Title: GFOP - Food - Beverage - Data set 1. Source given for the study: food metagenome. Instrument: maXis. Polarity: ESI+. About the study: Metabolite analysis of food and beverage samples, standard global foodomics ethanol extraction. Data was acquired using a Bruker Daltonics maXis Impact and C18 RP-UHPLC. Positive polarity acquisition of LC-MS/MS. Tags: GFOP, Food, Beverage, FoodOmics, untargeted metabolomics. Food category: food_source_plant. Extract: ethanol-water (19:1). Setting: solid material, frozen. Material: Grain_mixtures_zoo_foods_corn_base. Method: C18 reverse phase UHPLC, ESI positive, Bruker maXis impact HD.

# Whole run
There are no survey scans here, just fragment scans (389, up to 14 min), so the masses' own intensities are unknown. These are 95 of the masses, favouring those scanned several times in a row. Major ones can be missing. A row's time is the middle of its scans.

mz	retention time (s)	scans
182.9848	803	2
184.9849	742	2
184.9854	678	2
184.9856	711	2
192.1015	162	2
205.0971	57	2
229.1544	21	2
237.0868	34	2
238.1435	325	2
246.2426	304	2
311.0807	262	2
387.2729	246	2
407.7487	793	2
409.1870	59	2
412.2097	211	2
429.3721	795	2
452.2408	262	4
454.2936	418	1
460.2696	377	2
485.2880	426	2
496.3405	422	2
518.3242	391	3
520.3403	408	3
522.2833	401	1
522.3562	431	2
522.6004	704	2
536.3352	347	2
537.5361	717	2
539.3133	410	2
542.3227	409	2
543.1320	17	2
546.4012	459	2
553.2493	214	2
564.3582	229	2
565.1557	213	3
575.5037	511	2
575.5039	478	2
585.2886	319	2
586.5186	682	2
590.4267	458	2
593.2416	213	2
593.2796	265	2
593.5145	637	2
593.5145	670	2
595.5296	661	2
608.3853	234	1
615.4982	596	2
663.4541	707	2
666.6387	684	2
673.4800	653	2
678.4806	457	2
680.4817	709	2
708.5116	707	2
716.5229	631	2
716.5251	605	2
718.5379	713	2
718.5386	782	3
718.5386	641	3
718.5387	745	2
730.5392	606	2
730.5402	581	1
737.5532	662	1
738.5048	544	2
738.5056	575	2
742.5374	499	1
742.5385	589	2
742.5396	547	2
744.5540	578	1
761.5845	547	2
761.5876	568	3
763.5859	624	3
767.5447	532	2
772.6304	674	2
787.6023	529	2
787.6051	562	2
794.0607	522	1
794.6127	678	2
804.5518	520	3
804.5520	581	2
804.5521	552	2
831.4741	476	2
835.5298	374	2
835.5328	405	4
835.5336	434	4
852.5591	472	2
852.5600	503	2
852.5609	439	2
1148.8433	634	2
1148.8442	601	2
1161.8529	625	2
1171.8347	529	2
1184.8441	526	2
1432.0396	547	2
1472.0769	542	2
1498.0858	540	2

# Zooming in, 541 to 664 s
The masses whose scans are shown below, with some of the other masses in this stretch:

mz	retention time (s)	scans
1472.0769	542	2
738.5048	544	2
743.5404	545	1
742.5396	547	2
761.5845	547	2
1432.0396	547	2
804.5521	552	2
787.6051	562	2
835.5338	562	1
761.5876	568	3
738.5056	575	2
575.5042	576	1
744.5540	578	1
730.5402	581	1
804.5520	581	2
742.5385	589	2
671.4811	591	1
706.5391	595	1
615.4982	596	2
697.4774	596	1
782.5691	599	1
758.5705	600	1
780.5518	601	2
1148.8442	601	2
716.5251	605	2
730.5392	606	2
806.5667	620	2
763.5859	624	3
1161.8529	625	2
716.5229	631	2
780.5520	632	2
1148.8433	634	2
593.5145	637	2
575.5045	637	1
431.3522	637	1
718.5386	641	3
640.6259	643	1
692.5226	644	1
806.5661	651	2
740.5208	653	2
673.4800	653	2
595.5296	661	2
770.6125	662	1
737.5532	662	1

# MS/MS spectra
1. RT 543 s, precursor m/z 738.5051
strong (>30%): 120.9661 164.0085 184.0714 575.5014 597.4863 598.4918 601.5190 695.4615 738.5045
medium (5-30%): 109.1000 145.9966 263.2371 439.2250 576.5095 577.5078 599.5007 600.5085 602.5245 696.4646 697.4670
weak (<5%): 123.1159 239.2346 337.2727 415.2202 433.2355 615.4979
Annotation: Composition C39H74NNaO8P+; not identified further. (p = 0.98). Likely class: Glycerophospholipids.
Assigned peaks:
m/z 738.5045 C39H74NNaO8P+ (precursor)
m/z 695.4615 C37H69NaO8P+ (C2H5N lost)
m/z 599.5007 C37H68NaO4+ (C2H6NO4P lost)
m/z 433.2355 C21H38O7P+
m/z 415.2202 C19H37NaO6P+
m/z 263.2371 C18H31O+
m/z 164.0085 C2H8NNaO4P+
m/z 145.9966 C2H6NNaO3P+
m/z 123.1159 C9H15+
m/z 109.1000 C8H13+

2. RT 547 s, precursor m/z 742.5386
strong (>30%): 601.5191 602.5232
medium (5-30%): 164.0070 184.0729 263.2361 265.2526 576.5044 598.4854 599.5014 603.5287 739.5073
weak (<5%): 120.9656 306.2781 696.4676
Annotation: Composition C41H77NO8P+; not identified further. (p = 1.00).
Assigned peaks:
m/z 601.5191 C39H69O4+ (C2H8NO4P lost)
m/z 599.5014 C39H67O4+
m/z 306.2781 C20H36NO+
m/z 265.2526 C18H33O+
m/z 263.2361 C18H31O+

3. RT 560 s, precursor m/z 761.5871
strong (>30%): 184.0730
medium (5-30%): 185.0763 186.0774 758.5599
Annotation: Likely the lipid PC 34:1 (C42H82NO8P, [M+H]+). What was isolated is the M+1 isotope of that ion. (p = 0.85)

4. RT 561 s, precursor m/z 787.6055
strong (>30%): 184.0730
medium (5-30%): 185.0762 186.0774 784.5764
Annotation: Composition C44H85NO8P+; not identified further. (p = 0.95) Likely class: Glycerophospholipids. What was isolated is the M+1 isotope of that ion.

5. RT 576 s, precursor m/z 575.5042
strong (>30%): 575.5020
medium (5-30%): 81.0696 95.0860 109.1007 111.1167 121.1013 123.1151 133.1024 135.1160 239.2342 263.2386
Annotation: Ion formula probably C37H67O4+. (p = 0.76).
Assigned peaks:
m/z 575.5020 C37H67O4+ (precursor)
m/z 135.1160 C10H15+
m/z 121.1013 C9H13+
m/z 111.1167 C8H15+
m/z 109.1007 C8H13+
m/z 95.0860 C7H11+
m/z 81.0696 C6H9+

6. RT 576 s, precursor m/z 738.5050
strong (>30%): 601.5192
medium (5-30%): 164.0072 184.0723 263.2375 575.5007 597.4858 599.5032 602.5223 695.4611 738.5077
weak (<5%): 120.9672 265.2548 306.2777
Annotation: Ion formula probably C39H74NNaO8P+. (p = 0.86). Likely class: Glycerophospholipids.
Assigned peaks:
m/z 738.5077 C39H74NNaO8P+ (precursor)
m/z 695.4611 C37H69NaO8P+ (C2H5N lost)
m/z 263.2375 C18H31O+
m/z 164.0072 C2H8NNaO4P+
m/z 120.9672 C2H2O4P+

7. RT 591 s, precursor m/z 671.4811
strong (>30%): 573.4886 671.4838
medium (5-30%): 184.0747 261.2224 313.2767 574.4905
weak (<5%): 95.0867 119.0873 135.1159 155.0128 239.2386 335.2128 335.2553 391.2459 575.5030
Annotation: Ion formula probably C39H68NaO7+.
Assigned peaks:
m/z 671.4838 C39H68NaO7+ (precursor)
m/z 573.4886 C37H65O4+ (C2H3NaO3 lost)
m/z 261.2224 C18H29O+
m/z 135.1159 C10H15+

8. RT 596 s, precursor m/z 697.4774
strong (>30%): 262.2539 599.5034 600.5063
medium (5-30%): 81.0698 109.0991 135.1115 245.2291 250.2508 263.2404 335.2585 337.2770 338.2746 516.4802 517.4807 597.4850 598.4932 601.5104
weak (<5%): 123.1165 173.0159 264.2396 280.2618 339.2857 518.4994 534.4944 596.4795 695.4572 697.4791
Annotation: C39H70O8P+; most likely C39H69O8P as [M+H]+. No structure assigned. (p = 0.92).
Assigned peaks:
m/z 697.4791 C39H70O8P+ (precursor)
m/z 600.5063 C39H68O4+•
m/z 599.5034 C39H67O4+ (H3PO4 lost)
m/z 597.4850 C39H65O4+
m/z 517.4807 C31H65O5+ (C8H5O3P lost)
m/z 335.2585 C21H35O3+
m/z 123.1165 C9H15+
m/z 81.0698 C6H9+

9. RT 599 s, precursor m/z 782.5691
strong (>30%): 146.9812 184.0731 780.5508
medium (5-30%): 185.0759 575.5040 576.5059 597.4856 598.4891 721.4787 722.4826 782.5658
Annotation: Ion formula probably C44H81NO8P+. (p = 0.70). Likely class: Glycerophospholipids.
Assigned peaks:
m/z 782.5658 C44H81NO8P+ (precursor)
m/z 575.5040 C37H67O4+

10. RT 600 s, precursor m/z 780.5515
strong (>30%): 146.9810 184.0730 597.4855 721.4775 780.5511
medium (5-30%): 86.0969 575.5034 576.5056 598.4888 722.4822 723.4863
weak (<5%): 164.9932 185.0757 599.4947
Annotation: Ion formula probably C42H80NNaO8P+. (p = 0.62).
Assigned peaks:
m/z 780.5511 C42H80NNaO8P+ (precursor)
m/z 721.4775 C39H71NaO8P+ (C3H9N lost)
m/z 146.9810 C2H5NaO4P+
m/z 86.0969 C5H12N+

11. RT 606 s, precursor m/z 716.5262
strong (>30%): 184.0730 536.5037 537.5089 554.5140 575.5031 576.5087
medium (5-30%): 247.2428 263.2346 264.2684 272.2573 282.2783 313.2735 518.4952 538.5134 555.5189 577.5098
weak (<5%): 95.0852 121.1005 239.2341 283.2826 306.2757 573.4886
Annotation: Ion formula probably C39H75NO8P+. This scan alone may not settle the call. (p = 0.82).
Assigned peaks:
m/z 575.5031 C37H67O4+ (C2H8NO4P lost)
m/z 573.4886 C37H65O4+
m/z 554.5140 C34H68NO4+ (C5H7O4P lost)
m/z 536.5037 C34H66NO3+ (C5H9O5P lost)
m/z 518.4952 C34H64NO2+ (C5H11O6P lost)
m/z 313.2735 C19H37O3+
m/z 282.2783 C18H36NO+
m/z 272.2573 C16H34NO2+
m/z 264.2684 C18H34N+
m/z 263.2346 C18H31O+
m/z 247.2428 C18H31+
m/z 121.1005 C9H13+
m/z 95.0852 C7H11+

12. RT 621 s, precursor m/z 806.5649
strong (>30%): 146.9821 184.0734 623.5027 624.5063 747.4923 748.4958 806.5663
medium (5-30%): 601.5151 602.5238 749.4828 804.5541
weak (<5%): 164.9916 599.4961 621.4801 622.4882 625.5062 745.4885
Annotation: Ion formula probably C44H82NNaO8P+. (p = 0.74). Likely class: Glycerophospholipids.
Assigned peaks:
m/z 806.5663 C44H82NNaO8P+ (precursor)
m/z 748.4958 C41H74NaO8P+•
m/z 747.4923 C41H73NaO8P+ (C3H9N lost)
m/z 622.4882 C35H70NNaO4P+ (C9H12O4 lost)
m/z 164.9916 C2H7NaO5P+
m/z 146.9821 C2H5NaO4P+

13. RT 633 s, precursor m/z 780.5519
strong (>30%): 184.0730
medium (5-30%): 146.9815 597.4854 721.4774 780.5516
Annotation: Ion formula probably C42H80NNaO8P+. (p = 0.62).
Assigned peaks:
m/z 780.5516 C42H80NNaO8P+ (precursor)
m/z 721.4774 C39H71NaO8P+ (C3H9N lost)
m/z 146.9815 C2H5NaO4P+

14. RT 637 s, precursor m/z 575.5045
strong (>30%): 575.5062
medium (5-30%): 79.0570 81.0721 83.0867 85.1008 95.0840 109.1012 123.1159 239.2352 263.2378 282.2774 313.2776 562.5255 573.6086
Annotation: Composition C37H67O4+; not identified further. This scan alone may not settle the call.

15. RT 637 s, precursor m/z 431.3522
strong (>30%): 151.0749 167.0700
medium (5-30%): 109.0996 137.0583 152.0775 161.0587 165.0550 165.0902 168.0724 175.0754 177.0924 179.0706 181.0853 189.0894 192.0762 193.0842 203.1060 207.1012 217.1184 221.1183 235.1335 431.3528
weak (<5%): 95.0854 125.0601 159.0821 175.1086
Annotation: C28H47O3+; most likely C28H46O3 as [M+H]+. No structure assigned. (p = 0.72).
Assigned peaks:
m/z 431.3528 C28H47O3+ (precursor)
m/z 235.1335 C14H19O3+ (C14H28 lost)
m/z 221.1183 C13H17O3+
m/z 207.1012 C12H15O3+
m/z 203.1060 C13H15O2+
m/z 193.0842 C11H13O3+
m/z 189.0894 C12H13O2+
m/z 181.0853 C10H13O3+
m/z 179.0706 C10H11O3+
m/z 175.0754 C11H11O2+
m/z 167.0700 C9H11O3+
m/z 165.0902 C10H13O2+
m/z 165.0550 C9H9O3+
m/z 161.0587 C10H9O2+
m/z 151.0749 C9H11O2+
m/z 137.0583 C8H9O2+
m/z 125.0601 C7H9O2+
m/z 95.0854 C7H11+
Possible structures for C28H46O3 [M+H]+ (probability):
CC1=C(C)C2=C(CCC(C)(CCCC(C)CCCC(C)CCCC(C)C)O2)C(=O)C1=O: 11%
CC(=CCC1=C(O)C(C)=C(C)C(=O)C1=O)CCCC(C)CCCC(C)CCCC(C)C: 6%
Cc1c(O)cc2c(c1C)OC(C)(CCCC(C)CCCC(C)CCCC(C)C)CC2=O: 5%
Cc1c(O)cc2c(c1C=O)OC(C)(CCCC(C)CCCC(C)CCCC(C)C)CC2: 3%
not listed: 75%

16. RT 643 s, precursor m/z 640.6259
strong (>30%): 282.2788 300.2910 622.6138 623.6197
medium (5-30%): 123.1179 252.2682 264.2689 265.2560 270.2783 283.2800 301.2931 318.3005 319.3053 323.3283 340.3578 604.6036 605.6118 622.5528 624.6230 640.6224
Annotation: Likely the lipid Cer 40:0;O3 (C40H81NO4, [M+H]+). (p = 0.76).
Assigned peaks:
m/z 640.6224 C40H82NO4+ (precursor)
m/z 622.6138 C40H80NO3+ (H2O lost)
m/z 604.6036 C40H78NO2+ (2 H2O lost)
m/z 340.3578 C22H46NO+
m/z 323.3283 C22H43O+
m/z 318.3005 C18H40NO3+
m/z 300.2910 C18H38NO2+
m/z 282.2788 C18H36NO+
m/z 270.2783 C17H36NO+
m/z 264.2689 C18H34N+
m/z 252.2682 C17H34N+

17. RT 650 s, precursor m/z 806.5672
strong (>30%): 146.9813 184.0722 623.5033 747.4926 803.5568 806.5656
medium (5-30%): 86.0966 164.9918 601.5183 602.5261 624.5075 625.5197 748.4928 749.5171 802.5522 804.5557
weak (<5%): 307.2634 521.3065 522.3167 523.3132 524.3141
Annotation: Ion formula probably C44H82NNaO8P+. (p = 0.74). Likely class: Glycerophospholipids.
Assigned peaks:
m/z 806.5656 C44H82NNaO8P+ (precursor)
m/z 748.4928 C40H72NNaO8P+ (C4H10 lost)
m/z 747.4926 C41H73NaO8P+ (C3H9N lost)
m/z 524.3141 C28H47NO6P+
m/z 523.3132 C27H49NaO6P+
m/z 307.2634 C20H35O2+
m/z 164.9918 C2H7NaO5P+
m/z 146.9813 C2H5NaO4P+
m/z 86.0966 C5H12N+

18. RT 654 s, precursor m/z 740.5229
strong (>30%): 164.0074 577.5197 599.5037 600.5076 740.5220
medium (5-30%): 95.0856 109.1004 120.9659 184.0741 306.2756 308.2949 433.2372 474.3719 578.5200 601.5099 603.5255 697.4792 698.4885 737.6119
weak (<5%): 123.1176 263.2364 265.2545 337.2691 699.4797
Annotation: Ion formula probably C41H75NO8P+. (p = 0.81). Likely class: Glycerophospholipids. This scan alone may not settle the call.
Assigned peaks:
m/z 740.5220 C41H75NO8P+ (precursor)
m/z 697.4792 C39H70O8P+ (C2H5N lost)
m/z 599.5037 C39H67O4+ (C2H8NO4P lost)
m/z 577.5197 C37H69O4+ (C4H6NO4P lost)
m/z 474.3719 C26H53NO4P+
m/z 433.2372 C21H38O7P+
m/z 308.2949 C20H38NO+
m/z 263.2364 C18H31O+
m/z 123.1176 C9H15+
m/z 109.1004 C8H13+
m/z 95.0856 C7H11+

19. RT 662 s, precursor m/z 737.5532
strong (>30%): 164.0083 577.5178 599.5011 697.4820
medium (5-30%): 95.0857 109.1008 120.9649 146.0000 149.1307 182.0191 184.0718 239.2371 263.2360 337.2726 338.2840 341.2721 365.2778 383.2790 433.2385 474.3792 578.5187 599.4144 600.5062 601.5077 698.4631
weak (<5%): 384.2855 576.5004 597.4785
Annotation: Small ions: 109.1008 C8H13+, 95.0857 C7H11+. No formula scored well. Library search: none.

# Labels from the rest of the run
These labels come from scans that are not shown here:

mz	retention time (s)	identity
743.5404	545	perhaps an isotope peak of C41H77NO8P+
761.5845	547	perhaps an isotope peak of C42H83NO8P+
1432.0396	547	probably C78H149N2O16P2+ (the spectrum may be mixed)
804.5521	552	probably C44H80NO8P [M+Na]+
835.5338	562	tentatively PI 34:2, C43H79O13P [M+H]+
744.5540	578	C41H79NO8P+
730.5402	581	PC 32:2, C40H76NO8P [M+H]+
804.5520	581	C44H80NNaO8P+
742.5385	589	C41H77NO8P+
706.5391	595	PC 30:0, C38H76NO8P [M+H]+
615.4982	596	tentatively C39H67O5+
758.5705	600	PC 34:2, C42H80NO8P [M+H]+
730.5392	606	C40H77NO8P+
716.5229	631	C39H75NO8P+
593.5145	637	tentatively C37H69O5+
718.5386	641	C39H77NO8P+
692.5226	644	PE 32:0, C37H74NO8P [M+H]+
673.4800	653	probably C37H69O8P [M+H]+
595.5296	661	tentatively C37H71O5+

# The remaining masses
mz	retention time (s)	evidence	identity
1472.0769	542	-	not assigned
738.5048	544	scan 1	C39H74NNaO8P+
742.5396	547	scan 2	C41H77NO8P+
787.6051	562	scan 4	perhaps an isotope peak of C44H85NO8P+
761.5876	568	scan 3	perhaps an isotope peak of C42H83NO8P+
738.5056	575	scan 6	tentatively C39H74NNaO8P+
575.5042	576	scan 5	tentatively C37H67O4+
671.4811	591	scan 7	tentatively C39H68NaO7+
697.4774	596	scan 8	probably C39H69O8P [M+H]+
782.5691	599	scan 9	tentatively C44H81NO8P+
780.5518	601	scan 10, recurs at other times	tentatively C42H80NNaO8P+ (perhaps background, or a peak's tail)
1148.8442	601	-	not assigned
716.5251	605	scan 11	tentatively C39H75NO8P+
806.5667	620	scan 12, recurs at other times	tentatively C44H82NNaO8P+ (perhaps background, or a peak's tail)
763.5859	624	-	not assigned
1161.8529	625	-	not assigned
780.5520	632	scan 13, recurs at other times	tentatively C42H80NNaO8P+ (perhaps background, or a peak's tail)
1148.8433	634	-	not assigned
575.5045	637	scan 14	probably C37H67O4+
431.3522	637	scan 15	probably C28H46O3 [M+H]+
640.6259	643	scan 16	likely Cer 40:0;O3, C40H81NO4 [M+H]+
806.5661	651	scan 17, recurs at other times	tentatively C44H82NNaO8P+ (perhaps background, or a peak's tail)
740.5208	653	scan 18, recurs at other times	tentatively C41H75NO8P+ (perhaps background, or a peak's tail)
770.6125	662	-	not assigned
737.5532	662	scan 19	not assigned